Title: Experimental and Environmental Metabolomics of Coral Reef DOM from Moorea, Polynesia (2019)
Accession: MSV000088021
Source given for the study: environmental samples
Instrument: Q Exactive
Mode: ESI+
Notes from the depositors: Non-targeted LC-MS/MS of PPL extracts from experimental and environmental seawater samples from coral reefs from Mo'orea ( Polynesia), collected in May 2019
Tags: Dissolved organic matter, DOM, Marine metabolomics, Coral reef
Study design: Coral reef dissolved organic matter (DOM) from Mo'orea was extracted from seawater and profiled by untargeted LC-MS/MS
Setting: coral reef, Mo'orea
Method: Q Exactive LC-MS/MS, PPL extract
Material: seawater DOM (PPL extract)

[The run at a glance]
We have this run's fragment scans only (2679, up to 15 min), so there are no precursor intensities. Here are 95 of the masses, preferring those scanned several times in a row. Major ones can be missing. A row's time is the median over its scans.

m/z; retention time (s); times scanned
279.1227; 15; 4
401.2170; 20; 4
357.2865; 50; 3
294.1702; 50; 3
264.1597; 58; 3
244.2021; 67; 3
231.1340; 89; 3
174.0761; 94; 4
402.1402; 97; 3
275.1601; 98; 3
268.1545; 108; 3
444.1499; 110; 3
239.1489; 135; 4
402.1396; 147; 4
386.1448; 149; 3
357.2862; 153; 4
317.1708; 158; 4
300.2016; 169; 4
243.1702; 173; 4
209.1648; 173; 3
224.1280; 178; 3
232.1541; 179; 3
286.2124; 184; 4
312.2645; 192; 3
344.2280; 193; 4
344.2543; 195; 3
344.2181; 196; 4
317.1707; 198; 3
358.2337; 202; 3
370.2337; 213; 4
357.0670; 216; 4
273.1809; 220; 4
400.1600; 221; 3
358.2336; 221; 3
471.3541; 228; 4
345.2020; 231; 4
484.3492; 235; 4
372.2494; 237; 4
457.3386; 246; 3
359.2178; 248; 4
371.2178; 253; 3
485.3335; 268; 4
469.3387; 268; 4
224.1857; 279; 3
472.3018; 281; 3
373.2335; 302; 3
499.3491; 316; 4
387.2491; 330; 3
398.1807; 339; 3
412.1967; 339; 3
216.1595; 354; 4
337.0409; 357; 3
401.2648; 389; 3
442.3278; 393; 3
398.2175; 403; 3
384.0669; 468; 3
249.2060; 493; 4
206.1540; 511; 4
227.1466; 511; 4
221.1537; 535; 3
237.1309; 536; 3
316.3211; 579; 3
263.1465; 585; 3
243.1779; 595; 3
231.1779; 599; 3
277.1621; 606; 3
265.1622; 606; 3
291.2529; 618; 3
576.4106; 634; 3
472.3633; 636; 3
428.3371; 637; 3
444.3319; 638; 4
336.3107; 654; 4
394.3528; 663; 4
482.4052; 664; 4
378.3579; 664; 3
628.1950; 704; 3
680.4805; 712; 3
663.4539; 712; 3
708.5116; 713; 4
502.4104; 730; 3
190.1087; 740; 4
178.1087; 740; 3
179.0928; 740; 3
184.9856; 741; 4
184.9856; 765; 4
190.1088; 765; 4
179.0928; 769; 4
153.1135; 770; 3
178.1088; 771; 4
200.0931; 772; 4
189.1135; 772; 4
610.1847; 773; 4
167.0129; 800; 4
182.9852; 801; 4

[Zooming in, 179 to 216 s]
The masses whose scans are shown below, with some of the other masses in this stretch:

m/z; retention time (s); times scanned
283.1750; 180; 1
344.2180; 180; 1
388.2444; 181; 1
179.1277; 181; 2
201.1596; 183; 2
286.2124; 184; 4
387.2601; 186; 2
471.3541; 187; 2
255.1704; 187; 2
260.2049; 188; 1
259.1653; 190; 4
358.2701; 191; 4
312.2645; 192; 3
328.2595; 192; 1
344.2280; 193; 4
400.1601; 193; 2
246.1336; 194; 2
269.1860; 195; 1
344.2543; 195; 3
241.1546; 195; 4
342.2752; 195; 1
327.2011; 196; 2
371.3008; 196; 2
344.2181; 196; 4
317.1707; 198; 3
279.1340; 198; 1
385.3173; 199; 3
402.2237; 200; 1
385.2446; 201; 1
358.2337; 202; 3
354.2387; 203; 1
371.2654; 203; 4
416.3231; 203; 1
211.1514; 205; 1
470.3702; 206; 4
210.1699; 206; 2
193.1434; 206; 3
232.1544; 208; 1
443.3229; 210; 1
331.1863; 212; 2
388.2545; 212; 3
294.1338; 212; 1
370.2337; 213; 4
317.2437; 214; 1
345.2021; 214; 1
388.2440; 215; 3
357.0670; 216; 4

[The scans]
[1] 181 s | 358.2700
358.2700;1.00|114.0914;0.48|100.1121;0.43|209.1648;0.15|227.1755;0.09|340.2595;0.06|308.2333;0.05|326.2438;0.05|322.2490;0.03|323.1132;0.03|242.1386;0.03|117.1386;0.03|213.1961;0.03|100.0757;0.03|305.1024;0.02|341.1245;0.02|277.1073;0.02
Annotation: Ion C18H36N3O4+, likely [M+H]+ of C18H35N3O4; structure open. (p = 0.97).
Peak assignments: 100.0757 = C5H10NO+ | 100.1121 = C6H14N+ | 114.0914 = C6H12NO+ | 117.1386 = C6H17N2+ | 209.1648 = C12H21N2O+ | 213.1961 = C12H25N2O+ | 227.1755 = C12H23N2O2+ | 242.1386 = C12H20NO4+ | 308.2333 = C17H30N3O2+ | 322.2490 = C18H32N3O2+ (loss of 2 H2O) | 326.2438 = C17H32N3O3+ (loss of CH4O) | 340.2595 = C18H34N3O3+ (loss of H2O) | 358.2700 = precursor
Chance of each structure for C18H35N3O4 [M+H]+: 6-[6-(6-aminohexanoylamino)hexanoylamino]hexanoic acid, NCCCCCC(=O)NCCCCCC(=O)NCCCCCC(=O)O: 6% | NCCCCCCNC(=O)CCCCC(=O)NCCCCCC(=O)O (in silico): 5% | other: 89%

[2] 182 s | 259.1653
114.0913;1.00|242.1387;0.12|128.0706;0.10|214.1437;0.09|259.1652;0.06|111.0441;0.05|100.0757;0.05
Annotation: Composition C12H23N2O4+; not identified further. (p = 1.00).
Peak assignments: 100.0757 = C5H10NO+ | 111.0441 = C6H7O2+ | 114.0913 = C6H12NO+ | 128.0706 = C6H10NO2+ | 214.1437 = C11H20NO3+ (loss of CH3NO) | 242.1387 = C12H20NO4+ (loss of NH3) | 259.1652 = precursor

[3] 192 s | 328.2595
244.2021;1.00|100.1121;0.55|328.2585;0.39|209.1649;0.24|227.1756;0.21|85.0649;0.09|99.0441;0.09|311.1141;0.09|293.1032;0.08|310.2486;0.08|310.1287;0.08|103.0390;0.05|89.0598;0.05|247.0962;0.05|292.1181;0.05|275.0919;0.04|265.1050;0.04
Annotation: Ion C17H34N3O3+, likely [M+H]+ of C17H33N3O3; structure open. (p = 0.87).
Peak assignments: 85.0649 = C5H9O+ | 99.0441 = C5H7O2+ | 100.1121 = C6H14N+ | 103.0390 = C4H7O3+ | 209.1649 = C12H21N2O+ | 227.1756 = C12H23N2O2+ | 244.2021 = C12H26N3O2+ (loss of C5H8O) | 310.2486 = C17H32N3O2+ (loss of H2O) | 328.2585 = precursor

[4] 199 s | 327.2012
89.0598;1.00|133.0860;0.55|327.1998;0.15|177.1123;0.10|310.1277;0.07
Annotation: [M+H]+ of C14H30O8; a weak lead is heptaethylene glycol, OCCOCCOCCOCCOCCOCCOCCO or something close to it. (p = 0.70).
Peak assignments: 89.0598 = C4H9O2+ | 133.0860 = C6H13O3+ | 177.1123 = C8H17O4+ | 327.1998 = precursor
Chance of each structure for C14H30O8 [M+H]+: heptaethylene glycol, OCCOCCOCCOCCOCCOCCOCCO: 14% | other: 86%

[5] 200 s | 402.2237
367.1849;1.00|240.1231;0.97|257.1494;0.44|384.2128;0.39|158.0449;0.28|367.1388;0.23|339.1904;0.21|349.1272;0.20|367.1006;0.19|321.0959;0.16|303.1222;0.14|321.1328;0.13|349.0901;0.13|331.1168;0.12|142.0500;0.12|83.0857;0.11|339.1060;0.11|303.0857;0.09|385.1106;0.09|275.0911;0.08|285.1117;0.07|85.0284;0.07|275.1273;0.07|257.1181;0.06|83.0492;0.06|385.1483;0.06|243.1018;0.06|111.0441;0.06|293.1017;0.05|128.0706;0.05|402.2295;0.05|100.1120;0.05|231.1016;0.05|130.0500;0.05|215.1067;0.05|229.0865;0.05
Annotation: Precursor loses H2O to 384.2128. By mass alone: 158.0449 C6H8NO4+, 142.0500 C6H8NO3+, 130.0500 C5H8NO3+, 128.0706 C6H10NO2+, 111.0441 C6H7O2+, 100.1120 C6H14N+, 85.0284 C4H5O2+, 83.0857 C6H11+, 83.0492 C5H7O+. No confident formula. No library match.

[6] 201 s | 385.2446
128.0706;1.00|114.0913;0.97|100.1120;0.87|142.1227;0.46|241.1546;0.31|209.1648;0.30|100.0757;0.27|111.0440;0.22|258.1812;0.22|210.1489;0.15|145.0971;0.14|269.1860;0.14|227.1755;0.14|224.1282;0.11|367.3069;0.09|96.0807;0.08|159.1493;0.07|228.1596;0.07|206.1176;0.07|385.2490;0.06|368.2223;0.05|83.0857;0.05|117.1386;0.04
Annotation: Ion C18H33N4O5+, likely [M+H]+ of C18H32N4O5; structure open. (p = 0.75).
Peak assignments: 83.0857 = C6H11+ | 96.0807 = C6H10N+ | 100.0757 = C5H10NO+ | 100.1120 = C6H14N+ | 111.0440 = C6H7O2+ | 114.0913 = C6H12NO+ | 117.1386 = C6H17N2+ | 128.0706 = C6H10NO2+ | 142.1227 = C8H16NO+ | 145.0971 = C6H13N2O2+ | 159.1493 = C8H19N2O+ | 206.1176 = C12H16NO2+ | 209.1648 = C12H21N2O+ | 210.1489 = C12H20NO2+ | 224.1282 = C12H18NO3+ | 227.1755 = C12H23N2O2+ | 228.1596 = C12H22NO3+ | 241.1546 = C12H21N2O3+ | 258.1812 = C12H24N3O3+ | 269.1860 = C14H25N2O3+ | 385.2490 = precursor

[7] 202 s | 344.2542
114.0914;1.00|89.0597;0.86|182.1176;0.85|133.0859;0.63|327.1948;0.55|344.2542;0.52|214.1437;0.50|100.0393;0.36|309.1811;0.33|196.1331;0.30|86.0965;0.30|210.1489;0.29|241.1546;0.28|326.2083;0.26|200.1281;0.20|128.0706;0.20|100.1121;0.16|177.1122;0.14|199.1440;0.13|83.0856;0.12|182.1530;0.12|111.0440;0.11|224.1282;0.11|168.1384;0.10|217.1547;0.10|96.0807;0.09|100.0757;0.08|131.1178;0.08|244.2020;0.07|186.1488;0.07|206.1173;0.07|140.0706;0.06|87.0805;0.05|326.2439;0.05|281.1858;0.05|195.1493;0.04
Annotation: Ion C17H34N3O4+, likely [M+H]+ of C17H33N3O4; structure open. A better scan would help confirm this. (p = 0.84).
Peak assignments: 83.0856 = C6H11+ | 86.0965 = C5H12N+ | 87.0805 = C5H11O+ | 96.0807 = C6H10N+ | 100.0393 = C4H6NO2+ | 100.0757 = C5H10NO+ | 100.1121 = C6H14N+ | 111.0440 = C6H7O2+ | 114.0914 = C6H12NO+ | 128.0706 = C6H10NO2+ | 131.1178 = C6H15N2O+ | 140.0706 = C7H10NO2+ | 168.1384 = C10H18NO+ | 182.1176 = C10H16NO2+ | 182.1530 = C11H20NO+ | 186.1488 = C10H20NO2+ | 195.1493 = C11H19N2O+ | 196.1331 = C11H18NO2+ | 199.1440 = C10H19N2O2+ | 200.1281 = C10H18NO3+ | 210.1489 = C12H20NO2+ | 214.1437 = C11H20NO3+ | 217.1547 = C10H21N2O3+ | 241.1546 = C12H21N2O3+ | 244.2020 = C12H26N3O2+ | 281.1858 = C15H25N2O3+ | 326.2439 = C17H32N3O3+ (loss of H2O) | 344.2542 = precursor

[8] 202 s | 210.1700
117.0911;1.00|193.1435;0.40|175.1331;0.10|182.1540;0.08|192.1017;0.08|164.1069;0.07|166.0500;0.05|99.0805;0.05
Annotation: Ion C9H24NO4+, likely [M+NH4]+ of C9H20O4; structure open. (p = 0.96).
Peak assignments: 99.0805 = C6H11O+ | 117.0911 = C6H13O2+ | 175.1331 = C9H19O3+ (loss of H2O + NH3) | 193.1435 = C9H21O4+ (loss of NH3)
Chance of each structure for C9H20O4 [M+NH4]+: 1-[2-(2-hydroxypropoxy)propoxy]propan-2-ol, CC(O)COCC(C)OCC(C)O: 12% | 3-[3-(3-hydroxypropoxy)propoxy]propan-1-ol, OCCCOCCCOCCCO: 8% | other: 80%

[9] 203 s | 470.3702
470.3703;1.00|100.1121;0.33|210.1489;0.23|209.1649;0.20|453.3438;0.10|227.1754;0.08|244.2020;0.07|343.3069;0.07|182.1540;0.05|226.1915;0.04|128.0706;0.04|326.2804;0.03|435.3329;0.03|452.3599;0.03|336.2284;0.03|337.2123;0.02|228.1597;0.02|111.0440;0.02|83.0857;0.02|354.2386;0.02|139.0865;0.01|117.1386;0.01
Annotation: Ion C24H48N5O4+, likely [M+H]+ of C24H47N5O4; structure open. (p = 0.99).
Peak assignments: 83.0857 = C6H11+ | 100.1121 = C6H14N+ | 111.0440 = C6H7O2+ | 117.1386 = C6H17N2+ | 128.0706 = C6H10NO2+ | 139.0865 = C7H11N2O+ | 182.1540 = C11H20NO+ | 209.1649 = C12H21N2O+ | 210.1489 = C12H20NO2+ | 226.1915 = C12H24N3O+ | 227.1754 = C12H23N2O2+ | 228.1597 = C12H22NO3+ | 244.2020 = C12H26N3O2+ | 326.2804 = C18H36N3O2+ | 343.3069 = C18H39N4O2+ | 354.2386 = C18H32N3O4+ | 435.3329 = C24H43N4O3+ (loss of H2O + NH3) | 452.3599 = C24H46N5O3+ (loss of H2O) | 453.3438 = C24H45N4O4+ (loss of NH3) | 470.3703 = precursor

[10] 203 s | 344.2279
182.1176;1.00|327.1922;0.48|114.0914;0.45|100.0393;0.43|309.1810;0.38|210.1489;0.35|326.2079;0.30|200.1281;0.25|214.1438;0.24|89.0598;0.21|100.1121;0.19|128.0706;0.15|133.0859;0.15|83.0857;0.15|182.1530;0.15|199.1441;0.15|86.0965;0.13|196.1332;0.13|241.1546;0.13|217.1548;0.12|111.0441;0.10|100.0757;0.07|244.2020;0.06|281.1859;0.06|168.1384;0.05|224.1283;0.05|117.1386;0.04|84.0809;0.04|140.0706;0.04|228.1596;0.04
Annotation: Elutes with scan 4, and together they fit one molecule, C14H30O8, as [M+H]+ there and [M+NH4]+ here. The ion is then C14H34NO8+.
Peak assignments: 83.0857 = C6H11+ | 89.0598 = C4H9O2+ | 111.0441 = C6H7O2+ | 133.0859 = C6H13O3+ | 168.1384 = C10H18NO+ | 182.1176 = C10H16NO2+ | 182.1530 = C11H20NO+ | 196.1332 = C11H18NO2+ | 210.1489 = C12H20NO2+ | 214.1438 = C11H20NO3+ | 228.1596 = C12H22NO3+

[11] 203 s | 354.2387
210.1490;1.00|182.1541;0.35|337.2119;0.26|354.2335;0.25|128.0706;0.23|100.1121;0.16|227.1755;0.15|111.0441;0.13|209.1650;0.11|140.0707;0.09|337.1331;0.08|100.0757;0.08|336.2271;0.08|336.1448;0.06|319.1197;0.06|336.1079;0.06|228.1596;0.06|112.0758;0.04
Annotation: Composition C18H32N3O4+; not identified further. (p = 0.99).
Peak assignments: 100.0757 = C5H10NO+ | 100.1121 = C6H14N+ | 111.0441 = C6H7O2+ | 112.0758 = C6H10NO+ | 128.0706 = C6H10NO2+ | 140.0707 = C7H10NO2+ | 182.1541 = C11H20NO+ | 209.1650 = C12H21N2O+ | 210.1490 = C12H20NO2+ | 227.1755 = C12H23N2O2+ | 228.1596 = C12H22NO3+ | 337.2119 = C18H29N2O4+ (loss of NH3)

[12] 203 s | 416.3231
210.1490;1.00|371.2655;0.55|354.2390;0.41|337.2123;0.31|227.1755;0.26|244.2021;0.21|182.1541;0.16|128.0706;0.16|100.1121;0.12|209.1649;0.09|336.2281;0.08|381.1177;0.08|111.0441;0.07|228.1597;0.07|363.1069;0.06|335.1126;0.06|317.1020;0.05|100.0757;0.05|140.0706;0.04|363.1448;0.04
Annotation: Precursor loses C2H7N to 371.2655. By mass alone: 128.0706 C6H10NO2+, 111.0441 C6H7O2+, 100.1121 C6H14N+. No confident formula. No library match.

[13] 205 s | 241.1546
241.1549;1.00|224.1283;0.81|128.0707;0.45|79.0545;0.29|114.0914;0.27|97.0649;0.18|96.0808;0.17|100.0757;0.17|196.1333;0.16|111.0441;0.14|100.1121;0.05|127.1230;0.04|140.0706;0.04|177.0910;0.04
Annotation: Composition C12H21N2O3+; not identified further. (p = 0.97).
Peak assignments: 79.0545 = C6H7+ | 96.0808 = C6H10N+ | 97.0649 = C6H9O+ | 100.0757 = C5H10NO+ | 100.1121 = C6H14N+ | 111.0441 = C6H7O2+ | 114.0914 = C6H12NO+ | 127.1230 = C7H15N2+ | 128.0707 = C6H10NO2+ | 140.0706 = C7H10NO2+ | 177.0910 = C11H13O2+ | 196.1333 = C11H18NO2+ (loss of CH3NO) | 224.1283 = C12H18NO3+ (loss of NH3) | 241.1549 = precursor

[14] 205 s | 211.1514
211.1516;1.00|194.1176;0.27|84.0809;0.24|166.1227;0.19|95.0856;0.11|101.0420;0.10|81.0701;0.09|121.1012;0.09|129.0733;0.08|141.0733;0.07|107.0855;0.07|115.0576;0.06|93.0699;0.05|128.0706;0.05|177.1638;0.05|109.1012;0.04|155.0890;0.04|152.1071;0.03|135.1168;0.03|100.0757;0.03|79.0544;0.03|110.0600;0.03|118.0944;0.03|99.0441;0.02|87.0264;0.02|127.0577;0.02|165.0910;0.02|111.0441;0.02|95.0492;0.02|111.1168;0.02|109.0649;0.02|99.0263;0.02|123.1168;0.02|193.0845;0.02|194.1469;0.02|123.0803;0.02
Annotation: Precursor loses H2S to 177.1638, C4H8 to 155.0890. By mass alone: 135.1168 C10H15+, 123.1168 C9H15+, 121.1012 C9H13+, 111.1168 C8H15+, 109.1012 C8H13+, 107.0855 C8H11+, 100.0757 C5H10NO+, 95.0856 C7H11+, 93.0699 C7H9+, 84.0809 C5H10N+, 81.0701 C6H9+, 79.0544 C6H7+. No confident formula. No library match.

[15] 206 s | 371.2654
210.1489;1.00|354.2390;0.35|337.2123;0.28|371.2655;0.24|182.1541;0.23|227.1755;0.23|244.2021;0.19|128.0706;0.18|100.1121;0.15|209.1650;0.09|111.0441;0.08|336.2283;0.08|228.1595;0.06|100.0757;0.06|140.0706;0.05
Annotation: Composition C18H35N4O4+; not identified further. (p = 1.00).
Peak assignments: 100.0757 = C5H10NO+ | 100.1121 = C6H14N+ | 111.0441 = C6H7O2+ | 128.0706 = C6H10NO2+ | 140.0706 = C7H10NO2+ | 182.1541 = C11H20NO+ | 209.1650 = C12H21N2O+ | 210.1489 = C12H20NO2+ | 227.1755 = C12H23N2O2+ | 228.1595 = C12H22NO3+ | 244.2021 = C12H26N3O2+ | 336.2283 = C18H30N3O3+ (loss of H2O + NH3) | 354.2390 = C18H32N3O4+ (loss of NH3) | 371.2655 = precursor

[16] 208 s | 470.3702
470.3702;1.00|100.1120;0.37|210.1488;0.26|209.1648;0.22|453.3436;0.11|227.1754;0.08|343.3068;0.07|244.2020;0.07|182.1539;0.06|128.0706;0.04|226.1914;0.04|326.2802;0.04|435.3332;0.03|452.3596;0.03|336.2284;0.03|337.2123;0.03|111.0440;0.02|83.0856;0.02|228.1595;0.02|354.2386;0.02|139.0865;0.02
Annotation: Ion C24H48N5O4+, likely [M+H]+ of C24H47N5O4; structure open. (p = 0.99).
Peak assignments: 83.0856 = C6H11+ | 100.1120 = C6H14N+ | 111.0440 = C6H7O2+ | 128.0706 = C6H10NO2+ | 139.0865 = C7H11N2O+ | 182.1539 = C11H20NO+ | 209.1648 = C12H21N2O+ | 210.1488 = C12H20NO2+ | 226.1914 = C12H24N3O+ | 227.1754 = C12H23N2O2+ | 228.1595 = C12H22NO3+ | 244.2020 = C12H26N3O2+ | 326.2802 = C18H36N3O2+ | 343.3068 = C18H39N4O2+ | 354.2386 = C18H32N3O4+ | 435.3332 = C24H43N4O3+ (loss of H2O + NH3) | 452.3596 = C24H46N5O3+ (loss of H2O) | 453.3436 = C24H45N4O4+ (loss of NH3) | 470.3702 = precursor

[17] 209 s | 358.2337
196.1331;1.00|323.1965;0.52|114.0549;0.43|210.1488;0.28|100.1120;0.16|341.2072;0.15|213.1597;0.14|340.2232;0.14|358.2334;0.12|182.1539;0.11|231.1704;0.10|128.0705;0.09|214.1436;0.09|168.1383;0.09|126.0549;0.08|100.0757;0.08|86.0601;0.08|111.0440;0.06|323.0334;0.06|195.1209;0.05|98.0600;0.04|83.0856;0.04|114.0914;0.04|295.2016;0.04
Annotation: Ion C17H32N3O5+, likely [M+H]+ of C17H31N3O5; structure open. (p = 0.95).
Peak assignments: 83.0856 = C6H11+ | 86.0601 = C4H8NO+ | 98.0600 = C5H8NO+ | 100.0757 = C5H10NO+ | 100.1120 = C6H14N+ | 111.0440 = C6H7O2+ | 114.0549 = C5H8NO2+ | 114.0914 = C6H12NO+ | 126.0549 = C6H8NO2+ | 128.0705 = C6H10NO2+ | 168.1383 = C10H18NO+ | 182.1539 = C11H20NO+ | 196.1331 = C11H18NO2+ | 210.1488 = C12H20NO2+ | 213.1597 = C11H21N2O2+ | 214.1436 = C11H20NO3+ | 231.1704 = C11H23N2O3+ | 295.2016 = C16H27N2O3+ (loss of CH5NO2) | 323.1965 = C17H27N2O4+ (loss of H2O + NH3) | 340.2232 = C17H30N3O4+ (loss of H2O) | 341.2072 = C17H29N2O5+ (loss of NH3) | 358.2334 = precursor

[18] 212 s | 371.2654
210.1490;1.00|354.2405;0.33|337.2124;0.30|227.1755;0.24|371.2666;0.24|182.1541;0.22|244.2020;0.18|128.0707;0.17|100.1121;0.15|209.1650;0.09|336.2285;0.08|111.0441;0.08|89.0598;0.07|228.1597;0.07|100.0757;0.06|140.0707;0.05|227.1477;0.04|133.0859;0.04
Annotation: Likely N'-[6-[(6-amino-6-oxohexanoyl)amino]hexyl]hexanediamide, NC(=O)CCCCC(=O)NCCCCCCNC(=O)CCCCC(N)=O (C18H34N4O4, [M+H]+). (p = 0.76).
Peak assignments: 100.0757 = C5H10NO+ from *CCCCC(N)=O | 100.1121 = C6H14N+ | 111.0441 = C6H7O2+ | 128.0707 = C6H10NO2+ from *C(=O)CCCCC(N)=O | 140.0707 = C7H10NO2+ | 182.1541 = C11H20NO+ | 209.1650 = C12H21N2O+ | 210.1490 = C12H20NO2+ | 227.1755 = C12H23N2O2+ from *CCCCCCNC(=O)CCCCC(N)=O | 228.1597 = C12H22NO3+ | 244.2020 = C12H26N3O2+ from *NCCCCCCNC(=O)CCCCC(N)=O | 336.2285 = C18H30N3O3+ (loss of H2O + NH3) | 371.2666 = precursor
Chance of each structure for C18H34N4O4 [M+H]+: N'-[6-[(6-amino-6-oxohexanoyl)amino]hexyl]hexanediamide, NC(=O)CCCCC(=O)NCCCCCCNC(=O)CCCCC(N)=O: 76% | other: 24%

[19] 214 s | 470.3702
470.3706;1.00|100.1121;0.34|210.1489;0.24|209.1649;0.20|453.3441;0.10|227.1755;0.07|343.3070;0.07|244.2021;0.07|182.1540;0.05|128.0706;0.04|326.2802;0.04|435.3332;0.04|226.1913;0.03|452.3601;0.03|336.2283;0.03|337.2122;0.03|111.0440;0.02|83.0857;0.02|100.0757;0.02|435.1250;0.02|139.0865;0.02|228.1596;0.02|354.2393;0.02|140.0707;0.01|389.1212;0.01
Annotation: Ion C24H48N5O4+, likely [M+H]+ of C24H47N5O4; structure open. (p = 0.99).
Peak assignments: 83.0857 = C6H11+ | 100.0757 = C5H10NO+ | 100.1121 = C6H14N+ | 111.0440 = C6H7O2+ | 128.0706 = C6H10NO2+ | 139.0865 = C7H11N2O+ | 140.0707 = C7H10NO2+ | 182.1540 = C11H20NO+ | 209.1649 = C12H21N2O+ | 210.1489 = C12H20NO2+ | 226.1913 = C12H24N3O+ | 227.1755 = C12H23N2O2+ | 228.1596 = C12H22NO3+ | 244.2021 = C12H26N3O2+ | 326.2802 = C18H36N3O2+ | 343.3070 = C18H39N4O2+ | 354.2393 = C18H32N3O4+ | 435.3332 = C24H43N4O3+ (loss of H2O + NH3) | 452.3601 = C24H46N5O3+ (loss of H2O) | 453.3441 = C24H45N4O4+ (loss of NH3) | 470.3706 = precursor

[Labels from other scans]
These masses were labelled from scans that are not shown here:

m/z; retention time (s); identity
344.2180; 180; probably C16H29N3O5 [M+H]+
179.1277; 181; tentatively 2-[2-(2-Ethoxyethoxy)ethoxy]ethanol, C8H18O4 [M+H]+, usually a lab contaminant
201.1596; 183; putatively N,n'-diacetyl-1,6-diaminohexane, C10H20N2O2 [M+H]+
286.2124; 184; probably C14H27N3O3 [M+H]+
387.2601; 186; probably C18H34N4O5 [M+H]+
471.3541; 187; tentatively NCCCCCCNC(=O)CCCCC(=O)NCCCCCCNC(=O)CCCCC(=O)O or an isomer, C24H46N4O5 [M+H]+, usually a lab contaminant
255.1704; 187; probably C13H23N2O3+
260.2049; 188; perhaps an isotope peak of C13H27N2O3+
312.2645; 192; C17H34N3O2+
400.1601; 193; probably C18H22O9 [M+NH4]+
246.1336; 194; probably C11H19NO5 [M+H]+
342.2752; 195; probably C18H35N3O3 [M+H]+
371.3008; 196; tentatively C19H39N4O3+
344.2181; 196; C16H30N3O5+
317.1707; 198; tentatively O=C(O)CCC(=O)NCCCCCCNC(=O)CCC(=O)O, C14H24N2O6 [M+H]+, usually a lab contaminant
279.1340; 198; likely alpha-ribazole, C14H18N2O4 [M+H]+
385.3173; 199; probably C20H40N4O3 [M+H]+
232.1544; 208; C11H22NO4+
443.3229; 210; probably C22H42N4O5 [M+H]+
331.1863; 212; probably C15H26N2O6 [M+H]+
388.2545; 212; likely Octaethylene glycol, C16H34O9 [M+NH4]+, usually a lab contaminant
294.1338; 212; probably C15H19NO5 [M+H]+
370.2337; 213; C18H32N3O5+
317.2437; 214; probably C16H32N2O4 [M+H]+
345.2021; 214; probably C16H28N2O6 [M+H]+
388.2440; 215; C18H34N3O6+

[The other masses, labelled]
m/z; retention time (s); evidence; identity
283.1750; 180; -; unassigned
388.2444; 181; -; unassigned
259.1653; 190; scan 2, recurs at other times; C12H23N2O4+ (perhaps background, or a peak's tail)
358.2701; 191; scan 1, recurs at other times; probably C18H35N3O4 [M+H]+ (perhaps background, or a peak's tail)
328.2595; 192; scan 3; probably C17H33N3O3 [M+H]+
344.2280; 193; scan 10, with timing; probably [M+NH4]+ of the molecule that gives 327.2011 (tentatively heptaethylene glycol or an isomer), usually a lab contaminant
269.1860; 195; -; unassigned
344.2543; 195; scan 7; probably C17H33N3O4 [M+H]+
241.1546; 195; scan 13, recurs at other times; C12H21N2O3+ (perhaps background, or a peak's tail)
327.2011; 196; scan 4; tentatively heptaethylene glycol or an isomer, C14H30O8 [M+H]+, usually a lab contaminant
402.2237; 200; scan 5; unassigned
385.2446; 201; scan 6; probably C18H32N4O5 [M+H]+
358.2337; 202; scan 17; probably C17H31N3O5 [M+H]+
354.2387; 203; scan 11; C18H32N3O4+
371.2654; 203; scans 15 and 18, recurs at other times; likely N'-[6-[(6-amino-6-oxohexanoyl)amino]hexyl]hexanediamide, C18H34N4O4 [M+H]+, usually a lab contaminant (perhaps background, or a peak's tail)
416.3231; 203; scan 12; unassigned
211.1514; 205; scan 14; unassigned
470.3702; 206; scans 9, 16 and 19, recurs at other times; probably C24H47N5O4 [M+H]+ (perhaps background, or a peak's tail)
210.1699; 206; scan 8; probably C9H20O4 [M+NH4]+
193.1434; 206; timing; probably [M+H]+ of the molecule that gives 210.1699 (C9H20O4)
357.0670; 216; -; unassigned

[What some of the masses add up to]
- At 196 s, 2 masses probably come from one molecule, tentatively heptaethylene glycol or an isomer (C14H30O8), usually a lab contaminant: 327.2011 [M+H]+ and 344.2280 [M+NH4]+.
- At 206 s, 2 masses probably come from one molecule, C9H20O4: 210.1699 [M+NH4]+ and 193.1434 [M+H]+.